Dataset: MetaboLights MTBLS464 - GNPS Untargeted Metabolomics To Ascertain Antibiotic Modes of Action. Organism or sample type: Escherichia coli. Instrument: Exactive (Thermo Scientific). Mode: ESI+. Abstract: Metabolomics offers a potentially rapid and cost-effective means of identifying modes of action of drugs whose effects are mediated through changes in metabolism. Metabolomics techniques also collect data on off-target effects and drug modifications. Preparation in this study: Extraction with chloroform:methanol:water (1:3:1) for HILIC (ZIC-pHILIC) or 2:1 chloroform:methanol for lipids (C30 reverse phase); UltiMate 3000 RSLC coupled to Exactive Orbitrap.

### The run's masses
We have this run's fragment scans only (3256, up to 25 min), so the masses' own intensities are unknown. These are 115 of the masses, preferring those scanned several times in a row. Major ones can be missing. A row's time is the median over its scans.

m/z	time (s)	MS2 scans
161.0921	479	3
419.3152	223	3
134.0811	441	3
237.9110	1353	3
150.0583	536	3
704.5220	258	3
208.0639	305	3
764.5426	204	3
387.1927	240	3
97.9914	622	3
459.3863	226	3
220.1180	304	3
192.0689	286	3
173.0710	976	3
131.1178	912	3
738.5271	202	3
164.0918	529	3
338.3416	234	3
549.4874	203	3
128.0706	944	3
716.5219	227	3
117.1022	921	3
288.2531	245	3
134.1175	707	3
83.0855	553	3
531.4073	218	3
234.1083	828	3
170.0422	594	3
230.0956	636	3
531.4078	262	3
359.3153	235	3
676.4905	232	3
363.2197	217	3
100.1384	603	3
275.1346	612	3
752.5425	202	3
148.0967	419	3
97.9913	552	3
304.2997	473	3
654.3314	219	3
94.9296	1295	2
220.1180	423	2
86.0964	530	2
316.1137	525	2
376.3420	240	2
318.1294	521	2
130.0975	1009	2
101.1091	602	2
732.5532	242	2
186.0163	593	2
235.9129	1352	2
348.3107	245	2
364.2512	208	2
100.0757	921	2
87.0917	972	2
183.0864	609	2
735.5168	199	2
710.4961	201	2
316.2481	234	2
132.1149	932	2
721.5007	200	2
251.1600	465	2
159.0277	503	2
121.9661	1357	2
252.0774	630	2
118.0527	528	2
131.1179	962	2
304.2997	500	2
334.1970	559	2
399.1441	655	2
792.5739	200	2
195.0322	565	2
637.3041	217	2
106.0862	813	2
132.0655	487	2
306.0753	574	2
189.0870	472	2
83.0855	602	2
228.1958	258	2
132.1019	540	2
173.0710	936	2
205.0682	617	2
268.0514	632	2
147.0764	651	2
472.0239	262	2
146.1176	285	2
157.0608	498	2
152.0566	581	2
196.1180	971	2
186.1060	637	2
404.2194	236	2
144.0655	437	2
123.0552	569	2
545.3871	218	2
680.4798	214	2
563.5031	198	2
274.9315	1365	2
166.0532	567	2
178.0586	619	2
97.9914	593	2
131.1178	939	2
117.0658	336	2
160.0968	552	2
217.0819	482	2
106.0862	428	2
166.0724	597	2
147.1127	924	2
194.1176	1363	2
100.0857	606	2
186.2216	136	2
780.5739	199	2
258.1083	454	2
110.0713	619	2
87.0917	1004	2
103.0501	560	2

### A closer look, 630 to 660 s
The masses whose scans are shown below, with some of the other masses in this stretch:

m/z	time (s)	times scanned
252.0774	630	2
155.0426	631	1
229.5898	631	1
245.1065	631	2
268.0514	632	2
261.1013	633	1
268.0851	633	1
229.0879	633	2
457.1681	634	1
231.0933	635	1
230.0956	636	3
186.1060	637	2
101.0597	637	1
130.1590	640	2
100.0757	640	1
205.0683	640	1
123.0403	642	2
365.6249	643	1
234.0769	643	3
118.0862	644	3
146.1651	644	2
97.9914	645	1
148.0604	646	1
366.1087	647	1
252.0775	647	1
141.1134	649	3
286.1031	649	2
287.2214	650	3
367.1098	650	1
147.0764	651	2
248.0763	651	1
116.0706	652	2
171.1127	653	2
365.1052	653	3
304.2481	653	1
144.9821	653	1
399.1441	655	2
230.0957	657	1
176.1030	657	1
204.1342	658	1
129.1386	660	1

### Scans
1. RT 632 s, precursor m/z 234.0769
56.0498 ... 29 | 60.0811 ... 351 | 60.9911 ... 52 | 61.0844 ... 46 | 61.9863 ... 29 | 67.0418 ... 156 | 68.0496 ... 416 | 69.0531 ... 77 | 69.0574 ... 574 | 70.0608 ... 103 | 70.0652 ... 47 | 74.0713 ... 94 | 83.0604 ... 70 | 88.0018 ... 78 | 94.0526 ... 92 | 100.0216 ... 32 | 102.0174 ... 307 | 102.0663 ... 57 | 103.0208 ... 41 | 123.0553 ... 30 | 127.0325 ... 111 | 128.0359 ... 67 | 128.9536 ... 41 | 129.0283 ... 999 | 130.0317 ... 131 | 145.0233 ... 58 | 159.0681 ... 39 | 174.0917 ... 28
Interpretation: The ion is C7H17NNaO4S+. This ion alone may not settle the call.

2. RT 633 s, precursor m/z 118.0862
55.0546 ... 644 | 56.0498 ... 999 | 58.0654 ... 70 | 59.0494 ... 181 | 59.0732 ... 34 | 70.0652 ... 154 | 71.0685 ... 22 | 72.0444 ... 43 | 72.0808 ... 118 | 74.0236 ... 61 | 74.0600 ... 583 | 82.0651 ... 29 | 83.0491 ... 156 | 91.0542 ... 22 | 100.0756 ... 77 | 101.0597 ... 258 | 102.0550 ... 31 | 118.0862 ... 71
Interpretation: [M+H]+ of C5H11NO2. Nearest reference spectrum 5-aminopentanoate, NCCCCC(=O)O; the fit is partial, so an isomer is as likely. (Organic acids and derivatives > Carboxylic acids and derivatives).
Fragment ions:
- 55.0546 C4H7+
- 56.0498 C3H6N+
- 59.0494 C3H7O+
- 72.0808 C4H10N+
- 82.0651 C5H8N+
- 83.0491 C5H7O+
- 100.0756 C5H10NO+
- 101.0597 C5H9O2+
- 118.0862 precursor

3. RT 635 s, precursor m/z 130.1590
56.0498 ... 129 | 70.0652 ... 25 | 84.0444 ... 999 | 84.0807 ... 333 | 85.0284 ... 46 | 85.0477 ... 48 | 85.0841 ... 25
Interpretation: Tentative composition C8H20N+. The call may need more than this one scan. Some main peaks are unassigned, so the spectrum may be mixed.

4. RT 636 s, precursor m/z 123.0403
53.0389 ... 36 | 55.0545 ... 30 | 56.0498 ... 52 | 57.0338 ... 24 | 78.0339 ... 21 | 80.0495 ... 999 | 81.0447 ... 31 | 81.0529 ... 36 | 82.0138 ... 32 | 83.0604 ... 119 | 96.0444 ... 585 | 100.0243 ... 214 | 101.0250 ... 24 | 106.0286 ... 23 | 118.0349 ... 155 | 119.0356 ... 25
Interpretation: Low-mass fragments fit 56.0498 C3H6N+.

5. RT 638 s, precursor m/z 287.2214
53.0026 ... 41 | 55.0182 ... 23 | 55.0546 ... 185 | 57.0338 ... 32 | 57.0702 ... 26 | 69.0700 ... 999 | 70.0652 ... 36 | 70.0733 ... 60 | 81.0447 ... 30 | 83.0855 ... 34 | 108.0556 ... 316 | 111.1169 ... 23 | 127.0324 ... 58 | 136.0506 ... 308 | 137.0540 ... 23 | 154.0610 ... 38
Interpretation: [M+H]+ of C16H30O4; best candidate, uncertain: 2,2,4-Trimethyl-1,3-pentadienol diisobutyrate, CC(C)C(=O)OCC(C)(C)C(OC(=O)C(C)C)C(C)C. Confidence 0.64. Class: Carboxylic acids and derivatives.
Fragment ions:
- 53.0026 C3HO+
- 55.0546 C4H7+
- 69.0700 C5H9+
Chance of each structure for C16H30O4 [M+H]+:
- 2,2,4-Trimethyl-1,3-pentadienol diisobutyrate, CC(C)C(=O)OCC(C)(C)C(OC(=O)C(C)C)C(C)C: 0.64
- 2,4,4-trimethylpentane-1,3-diyl bis(2-methylpropanoate), CC(C)C(=O)OCC(C)C(OC(=O)C(C)C)C(C)(C)C: 0.04
- something else: 0.32

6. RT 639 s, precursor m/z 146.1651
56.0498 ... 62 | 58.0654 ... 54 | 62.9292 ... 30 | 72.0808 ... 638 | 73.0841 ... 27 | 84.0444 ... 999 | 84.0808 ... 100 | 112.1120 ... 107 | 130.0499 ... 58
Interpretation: The ion is C7H20N3+. Some main peaks are unassigned, so the spectrum may be mixed.

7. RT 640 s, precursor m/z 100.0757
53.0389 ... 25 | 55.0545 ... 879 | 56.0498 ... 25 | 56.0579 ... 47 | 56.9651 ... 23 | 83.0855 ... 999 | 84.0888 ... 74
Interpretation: The ion is C5H10NO+. Some main peaks are unassigned, so the spectrum may be mixed.

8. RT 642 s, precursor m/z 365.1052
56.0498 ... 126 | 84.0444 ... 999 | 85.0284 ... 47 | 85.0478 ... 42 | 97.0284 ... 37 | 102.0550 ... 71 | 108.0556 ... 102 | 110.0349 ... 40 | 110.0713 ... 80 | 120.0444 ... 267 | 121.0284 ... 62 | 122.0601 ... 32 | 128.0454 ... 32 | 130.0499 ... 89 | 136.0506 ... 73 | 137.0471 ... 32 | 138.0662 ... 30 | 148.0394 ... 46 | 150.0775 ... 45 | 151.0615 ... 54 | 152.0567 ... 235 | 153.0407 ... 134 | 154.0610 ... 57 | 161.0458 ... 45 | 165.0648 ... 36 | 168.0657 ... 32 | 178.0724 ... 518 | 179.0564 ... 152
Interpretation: Candidate ion formulas, none certain: C10H17N6O9+, score 0.11. Low-mass fragments fit 154.0610 C6H8N3O2+, 151.0615 C6H7N4O+, 130.0499 C5H8NO3+, 110.0713 C5H8N3+, 108.0556 C5H6N3+, 102.0550 C4H8NO2+, 84.0444 C4H6NO+, 56.0498 C3H6N+. Commonly read as 84.0444 (glutamate or glutamine fragment), though other structures fit.

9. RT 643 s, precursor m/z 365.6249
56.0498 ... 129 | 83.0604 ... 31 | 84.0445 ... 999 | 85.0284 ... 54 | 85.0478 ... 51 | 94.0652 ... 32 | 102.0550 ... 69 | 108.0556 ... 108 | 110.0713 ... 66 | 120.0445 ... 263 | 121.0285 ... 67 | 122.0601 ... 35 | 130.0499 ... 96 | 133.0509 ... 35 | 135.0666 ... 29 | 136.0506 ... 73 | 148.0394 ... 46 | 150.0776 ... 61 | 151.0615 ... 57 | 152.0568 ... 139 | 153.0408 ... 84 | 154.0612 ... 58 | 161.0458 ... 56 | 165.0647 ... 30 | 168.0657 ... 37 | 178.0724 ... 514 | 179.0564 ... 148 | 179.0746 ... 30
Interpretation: Low-mass fragments fit 154.0612 C6H8N3O2+, 151.0615 C6H7N4O+, 150.0776 C6H8N5+, 130.0499 C5H8NO3+, 110.0713 C5H8N3+, 108.0556 C5H6N3+, 102.0550 C4H8NO2+, 85.0284 C4H5O2+, 84.0445 C4H6NO+, 56.0498 C3H6N+. Commonly read as 84.0445 (glutamate or glutamine fragment), though other structures fit.

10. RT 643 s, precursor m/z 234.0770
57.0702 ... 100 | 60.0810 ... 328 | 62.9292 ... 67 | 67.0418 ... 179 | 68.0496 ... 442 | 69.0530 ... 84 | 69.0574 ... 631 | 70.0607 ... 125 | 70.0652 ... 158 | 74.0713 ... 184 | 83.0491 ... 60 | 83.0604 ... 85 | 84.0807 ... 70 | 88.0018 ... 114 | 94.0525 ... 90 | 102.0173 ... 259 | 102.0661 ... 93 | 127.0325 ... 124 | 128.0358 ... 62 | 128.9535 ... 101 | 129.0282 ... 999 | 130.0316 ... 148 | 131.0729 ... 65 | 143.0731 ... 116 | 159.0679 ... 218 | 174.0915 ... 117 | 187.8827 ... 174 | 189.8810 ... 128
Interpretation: The ion is C7H17NNaO4S+. This ion alone may not settle the call.

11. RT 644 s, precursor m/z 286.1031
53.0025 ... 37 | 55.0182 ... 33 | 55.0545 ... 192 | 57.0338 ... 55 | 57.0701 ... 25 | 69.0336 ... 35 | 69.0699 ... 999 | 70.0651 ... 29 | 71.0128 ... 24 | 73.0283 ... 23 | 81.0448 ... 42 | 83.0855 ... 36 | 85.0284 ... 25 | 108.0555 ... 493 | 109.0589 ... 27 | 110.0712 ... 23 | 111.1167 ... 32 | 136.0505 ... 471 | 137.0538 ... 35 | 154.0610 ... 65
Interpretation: Candidate ion formulas, none certain: C11H16N3O6+, score 0.77. The first would be C11H15N3O6 as [M+H]+. Assuming C11H16N3O6+: assigned ions: 154.0610 C6H8N3O2+, 136.0505 C6H6N3O+, 108.0555 C5H6N3+, 81.0448 C4H5N2+, 69.0699 C5H9+, 57.0338 C3H5O+, 55.0545 C4H7+.

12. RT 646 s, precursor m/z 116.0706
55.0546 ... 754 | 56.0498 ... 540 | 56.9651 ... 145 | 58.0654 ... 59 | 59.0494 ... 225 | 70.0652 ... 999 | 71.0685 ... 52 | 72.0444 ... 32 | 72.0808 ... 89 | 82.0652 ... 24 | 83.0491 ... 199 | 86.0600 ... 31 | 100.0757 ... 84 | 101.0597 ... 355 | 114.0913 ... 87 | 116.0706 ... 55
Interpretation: C5H10NO2+; most likely C5H9NO2 as [M+H]+. No structure assigned. Confidence 0.77.
Fragment ions:
- 55.0546 C4H7+
- 56.0498 C3H6N+
- 58.0654 C3H8N+
- 59.0494 C3H7O+
- 70.0652 C4H8N+
- 72.0808 C4H10N+
- 116.0706 precursor
Chance of each structure for C5H9NO2 [M+H]+:
- 3,3-dimethyl-1,2-oxazolidin-5-one, CC1(C)CC(=O)ON1: 0.06
- oxazepan-7-one, O=C1CCCCNO1: 0.05
- 3-methyl-N-oxobutanamide, CC(C)CC(=O)N=O: 0.04
- something else: 0.85

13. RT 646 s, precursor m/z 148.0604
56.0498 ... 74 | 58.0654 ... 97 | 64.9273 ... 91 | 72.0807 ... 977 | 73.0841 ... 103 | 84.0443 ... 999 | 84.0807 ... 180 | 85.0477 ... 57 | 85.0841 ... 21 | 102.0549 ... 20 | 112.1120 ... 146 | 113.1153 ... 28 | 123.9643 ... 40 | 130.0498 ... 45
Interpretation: [M+H]+ of C5H9NO4; a weak lead is glutamic acid, NC(CCC(=O)O)C(=O)O or something close to it. Confidence 0.56. Class: Carboxylic acids and derivatives.
Fragment ions:
- 56.0498 C3H6N+
- 58.0654 C3H8N+
- 84.0443 C4H6NO+
- 130.0498 C5H8NO3+
Chance of each structure for C5H9NO4 [M+H]+:
- glutamic acid, NC(CCC(=O)O)C(=O)O: 0.37
- 4-amino-4-formyloxybutanoic acid, NC(CCC(=O)O)OC=O: 0.05
- 4,5-dihydroxypyrrolidine-2-carboxylic acid, O=C(O)C1CC(O)C(O)N1: 0.03
- something else: 0.55

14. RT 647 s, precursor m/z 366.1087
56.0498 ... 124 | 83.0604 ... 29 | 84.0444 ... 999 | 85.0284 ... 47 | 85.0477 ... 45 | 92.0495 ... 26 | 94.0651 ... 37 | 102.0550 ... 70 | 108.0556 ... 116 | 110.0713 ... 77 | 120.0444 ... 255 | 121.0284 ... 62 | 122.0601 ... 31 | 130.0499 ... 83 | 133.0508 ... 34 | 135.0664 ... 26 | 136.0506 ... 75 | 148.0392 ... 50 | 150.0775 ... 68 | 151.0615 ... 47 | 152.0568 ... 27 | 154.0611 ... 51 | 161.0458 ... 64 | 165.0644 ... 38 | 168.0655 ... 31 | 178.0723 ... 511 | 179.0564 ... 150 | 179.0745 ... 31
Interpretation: Low-mass fragments fit 154.0611 C6H8N3O2+, 150.0775 C6H8N5+, 130.0499 C5H8NO3+, 110.0713 C5H8N3+, 108.0556 C5H6N3+, 102.0550 C4H8NO2+, 84.0444 C4H6NO+, 56.0498 C3H6N+. Commonly read as 84.0444 (glutamate or glutamine fragment), though other structures fit.

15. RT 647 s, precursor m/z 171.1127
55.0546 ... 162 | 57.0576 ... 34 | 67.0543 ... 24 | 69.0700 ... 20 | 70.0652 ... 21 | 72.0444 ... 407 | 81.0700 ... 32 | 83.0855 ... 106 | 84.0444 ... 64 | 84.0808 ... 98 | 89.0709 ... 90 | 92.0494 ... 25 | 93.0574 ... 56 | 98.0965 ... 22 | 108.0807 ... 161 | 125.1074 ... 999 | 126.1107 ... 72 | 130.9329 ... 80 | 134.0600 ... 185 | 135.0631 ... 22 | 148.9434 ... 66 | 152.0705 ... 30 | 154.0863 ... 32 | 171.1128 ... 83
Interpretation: C8H15N2O2+; most likely C8H14N2O2 as [M+H]+. No structure assigned. Confidence 0.94. Class: Carboxylic acids and derivatives.
Fragment ions:
- 55.0546 C4H7+
- 72.0444 C3H6NO+
- 83.0855 C6H11+
- 84.0444 C4H6NO+
- 84.0808 C5H10N+
- 89.0709 C3H9N2O+
- 108.0807 C7H10N+
- 125.1074 C7H13N2+
- 171.1128 precursor

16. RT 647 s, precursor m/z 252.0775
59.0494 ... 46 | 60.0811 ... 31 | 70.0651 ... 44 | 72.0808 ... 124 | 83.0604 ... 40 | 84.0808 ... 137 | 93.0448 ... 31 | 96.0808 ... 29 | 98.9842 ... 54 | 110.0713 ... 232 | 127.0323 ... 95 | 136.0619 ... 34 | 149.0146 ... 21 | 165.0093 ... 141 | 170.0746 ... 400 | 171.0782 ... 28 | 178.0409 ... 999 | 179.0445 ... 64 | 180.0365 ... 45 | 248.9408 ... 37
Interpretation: [M+Na]+ of C9H15N3O2S; best candidate, uncertain: Ergothioneine, C[N+](C)(C)C(Cc1cnc([S-])[nH]1)C(=O)O. Confidence 0.68. Class: Carboxylic acids and derivatives. This ion alone may not settle the call.
Fragment ions:
- 59.0494 C3H7O+
- 70.0651 C4H8N+
- 72.0808 C4H10N+
- 83.0604 C4H7N2+
- 84.0808 C5H10N+
- 110.0713 C5H8N3+
- 127.0323 C5H7N2S+
- 165.0093 C5H6N2NaOS+
- 170.0746 C7H12N3S+
- 178.0409 C6H9N3NaS+

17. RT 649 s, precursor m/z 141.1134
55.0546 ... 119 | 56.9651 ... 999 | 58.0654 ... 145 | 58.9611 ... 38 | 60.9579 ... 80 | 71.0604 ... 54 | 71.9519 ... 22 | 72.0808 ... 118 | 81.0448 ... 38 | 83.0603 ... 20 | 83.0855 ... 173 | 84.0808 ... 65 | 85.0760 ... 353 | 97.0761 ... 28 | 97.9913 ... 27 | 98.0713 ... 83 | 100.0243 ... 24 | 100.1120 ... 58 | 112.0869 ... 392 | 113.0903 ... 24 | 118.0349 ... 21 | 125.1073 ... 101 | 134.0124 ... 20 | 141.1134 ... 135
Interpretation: The ion is C6H13N4+.

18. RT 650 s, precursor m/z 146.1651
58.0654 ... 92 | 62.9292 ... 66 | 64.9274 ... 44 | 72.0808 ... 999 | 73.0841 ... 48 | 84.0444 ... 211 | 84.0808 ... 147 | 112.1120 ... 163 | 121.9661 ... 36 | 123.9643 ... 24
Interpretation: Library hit: spermidine; C7H19N3; [M+H]+; C(CCN)NCCCCN. Class: Organic nitrogen compounds > Organonitrogen compounds.
Fragment ions:
- 58.0654 C3H8N+
- 72.0808 C4H10N+ from *CCCCN

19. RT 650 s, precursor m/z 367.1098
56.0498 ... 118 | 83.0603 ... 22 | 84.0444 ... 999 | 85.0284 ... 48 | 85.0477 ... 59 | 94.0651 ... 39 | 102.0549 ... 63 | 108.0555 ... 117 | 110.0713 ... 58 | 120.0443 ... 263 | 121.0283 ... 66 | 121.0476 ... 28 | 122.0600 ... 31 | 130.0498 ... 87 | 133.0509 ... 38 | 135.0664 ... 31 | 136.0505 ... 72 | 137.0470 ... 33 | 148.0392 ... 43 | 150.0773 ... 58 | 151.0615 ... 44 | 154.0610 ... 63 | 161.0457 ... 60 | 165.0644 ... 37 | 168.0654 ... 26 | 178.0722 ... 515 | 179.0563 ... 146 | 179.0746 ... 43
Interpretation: Low-mass fragments fit 154.0610 C6H8N3O2+, 150.0773 C6H8N5+, 130.0498 C5H8NO3+, 110.0713 C5H8N3+, 108.0555 C5H6N3+, 102.0549 C4H8NO2+, 84.0444 C4H6NO+, 56.0498 C3H6N+. Commonly read as 84.0444 (glutamate or glutamine fragment), though other structures fit.

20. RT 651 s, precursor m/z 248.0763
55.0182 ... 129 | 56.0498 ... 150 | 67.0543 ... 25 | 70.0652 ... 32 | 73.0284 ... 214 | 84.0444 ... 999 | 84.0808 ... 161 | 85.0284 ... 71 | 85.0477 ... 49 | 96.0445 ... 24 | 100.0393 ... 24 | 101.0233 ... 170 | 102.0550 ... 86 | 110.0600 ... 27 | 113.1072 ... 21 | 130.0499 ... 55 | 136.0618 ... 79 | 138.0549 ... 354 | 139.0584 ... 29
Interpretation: [M+H]+ of C9H13NO7; best candidate, uncertain: N(2)-Succinylglutamate, O=C(O)CCC(=O)NC(CCC(=O)O)C(=O)O. Confidence 0.59. Class: Carboxylic acids and derivatives.
Fragment ions:
- 55.0182 C3H3O+
- 56.0498 C3H6N+
- 73.0284 C3H5O2+
- 84.0444 C4H6NO+
- 84.0808 C5H10N+
- 85.0284 C4H5O2+
- 101.0233 C4H5O3+
- 102.0550 C4H8NO2+
- 130.0499 C5H8NO3+
- 138.0549 C7H8NO2+
Chance of each structure for C9H13NO7 [M+H]+:
- N(2)-Succinylglutamate, O=C(O)CCC(=O)NC(CCC(=O)O)C(=O)O: 0.59
- something else: 0.41

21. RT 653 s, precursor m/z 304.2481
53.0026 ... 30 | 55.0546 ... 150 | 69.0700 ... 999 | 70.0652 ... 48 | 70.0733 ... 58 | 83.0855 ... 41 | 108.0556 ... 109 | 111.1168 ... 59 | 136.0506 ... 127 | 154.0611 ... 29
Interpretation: [M+NH4]+ of C16H30O4; a weak lead is 2,2,4-Trimethyl-1,3-pentadienol diisobutyrate, CC(C)C(=O)OCC(C)(C)C(OC(=O)C(C)C)C(C)C or something close to it. Confidence 0.59.
Fragment ions:
- 55.0546 C4H7+
- 69.0700 C5H9+
- 83.0855 C6H11+
- 111.1168 C8H15+
Chance of each structure for C16H30O4 [M+NH4]+:
- 2,2,4-Trimethyl-1,3-pentadienol diisobutyrate, CC(C)C(=O)OCC(C)(C)C(OC(=O)C(C)C)C(C)C: 0.32
- (3-butanoyloxy-2,2,4-trimethylpentyl) butanoate, CCCC(=O)OCC(C)(C)C(OC(=O)CCC)C(C)C: 0.04
- 2,4,4-trimethylpentane-1,3-diyl bis(2-methylpropanoate), CC(C)C(=O)OCC(C)C(OC(=O)C(C)C)C(C)(C)C: 0.03
- something else: 0.61

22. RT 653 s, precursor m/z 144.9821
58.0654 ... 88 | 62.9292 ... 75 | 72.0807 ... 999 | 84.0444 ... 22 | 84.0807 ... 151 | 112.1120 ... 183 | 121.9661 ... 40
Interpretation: Not annotated.

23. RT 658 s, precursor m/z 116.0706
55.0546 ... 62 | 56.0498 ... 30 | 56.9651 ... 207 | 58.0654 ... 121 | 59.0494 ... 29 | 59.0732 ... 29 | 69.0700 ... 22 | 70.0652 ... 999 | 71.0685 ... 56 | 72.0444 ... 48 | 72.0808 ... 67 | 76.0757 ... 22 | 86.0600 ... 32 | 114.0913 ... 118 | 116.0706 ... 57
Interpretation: [M+H]+ of C5H9NO2; a weak lead is Proline, O=C(O)C1CCCN1 or something close to it. Confidence 0.57. Class: Carboxylic acids and derivatives.
Fragment ions:
- 55.0546 C4H7+
- 58.0654 C3H8N+
- 70.0652 C4H8N+
- 72.0444 C3H6NO+
- 72.0808 C4H10N+
- 116.0706 precursor
Chance of each structure for C5H9NO2 [M+H]+:
- Proline, O=C(O)C1CCCN1: 0.20
- something else: 0.80

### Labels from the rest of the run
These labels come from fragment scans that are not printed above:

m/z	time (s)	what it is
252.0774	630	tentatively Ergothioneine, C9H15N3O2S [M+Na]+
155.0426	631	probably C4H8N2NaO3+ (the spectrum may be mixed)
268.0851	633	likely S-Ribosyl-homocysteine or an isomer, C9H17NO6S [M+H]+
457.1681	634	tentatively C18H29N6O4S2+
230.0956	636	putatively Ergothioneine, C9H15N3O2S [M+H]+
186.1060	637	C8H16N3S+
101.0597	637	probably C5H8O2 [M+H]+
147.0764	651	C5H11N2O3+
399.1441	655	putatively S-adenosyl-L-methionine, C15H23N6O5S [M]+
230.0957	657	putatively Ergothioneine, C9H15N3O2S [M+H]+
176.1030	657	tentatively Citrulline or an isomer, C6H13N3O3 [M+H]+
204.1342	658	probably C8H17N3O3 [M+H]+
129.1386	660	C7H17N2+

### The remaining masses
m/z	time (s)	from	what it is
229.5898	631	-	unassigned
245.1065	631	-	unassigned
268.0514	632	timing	probably [M+K]+ of the molecule that gives 230.0956 (putatively Ergothioneine)
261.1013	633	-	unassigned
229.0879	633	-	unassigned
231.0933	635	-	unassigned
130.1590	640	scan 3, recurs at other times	tentatively C8H20N+ (the spectrum may be mixed) (perhaps background, or a peak's tail)
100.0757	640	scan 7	probably C5H10NO+ (the spectrum may be mixed)
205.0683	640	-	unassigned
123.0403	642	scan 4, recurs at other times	unassigned (perhaps background, or a peak's tail)
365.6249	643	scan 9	unassigned
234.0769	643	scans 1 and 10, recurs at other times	probably C7H17NNaO4S+ (perhaps background, or a peak's tail)
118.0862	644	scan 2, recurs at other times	tentatively 5-aminopentanoate or an isomer, C5H11NO2 [M+H]+ (perhaps background, or a peak's tail)
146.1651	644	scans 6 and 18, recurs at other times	putatively spermidine, C7H19N3 [M+H]+ (perhaps background, or a peak's tail)
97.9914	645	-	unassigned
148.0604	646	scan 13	tentatively glutamic acid or an isomer, C5H9NO4 [M+H]+
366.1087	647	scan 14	unassigned
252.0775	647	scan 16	tentatively Ergothioneine, C9H15N3O2S [M+Na]+
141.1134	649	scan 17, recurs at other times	probably C6H13N4+ (perhaps background, or a peak's tail)
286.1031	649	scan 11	unassigned
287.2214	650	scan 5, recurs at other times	tentatively 2,2,4-Trimethyl-1,3-pentadienol diisobutyrate, C16H30O4 [M+H]+, usually a lab contaminant (perhaps background, or a peak's tail)
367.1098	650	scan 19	unassigned
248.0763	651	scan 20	tentatively N(2)-Succinylglutamate, C9H13NO7 [M+H]+
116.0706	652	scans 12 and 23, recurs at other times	tentatively Proline or an isomer, C5H9NO2 [M+H]+ (perhaps background, or a peak's tail)
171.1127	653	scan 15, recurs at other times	probably C8H14N2O2 [M+H]+ (perhaps background, or a peak's tail)
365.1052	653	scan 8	unassigned
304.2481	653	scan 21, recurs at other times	tentatively 2,2,4-Trimethyl-1,3-pentadienol diisobutyrate or an isomer, C16H30O4 [M+NH4]+, usually a lab contaminant (perhaps background, or a peak's tail)
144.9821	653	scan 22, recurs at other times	unassigned (perhaps background, or a peak's tail)

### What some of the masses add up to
- At 636 s, 2 masses probably come from one molecule, putatively Ergothioneine (C9H15N3O2S): 230.0956 [M+H]+ and 268.0514 [M+K]+.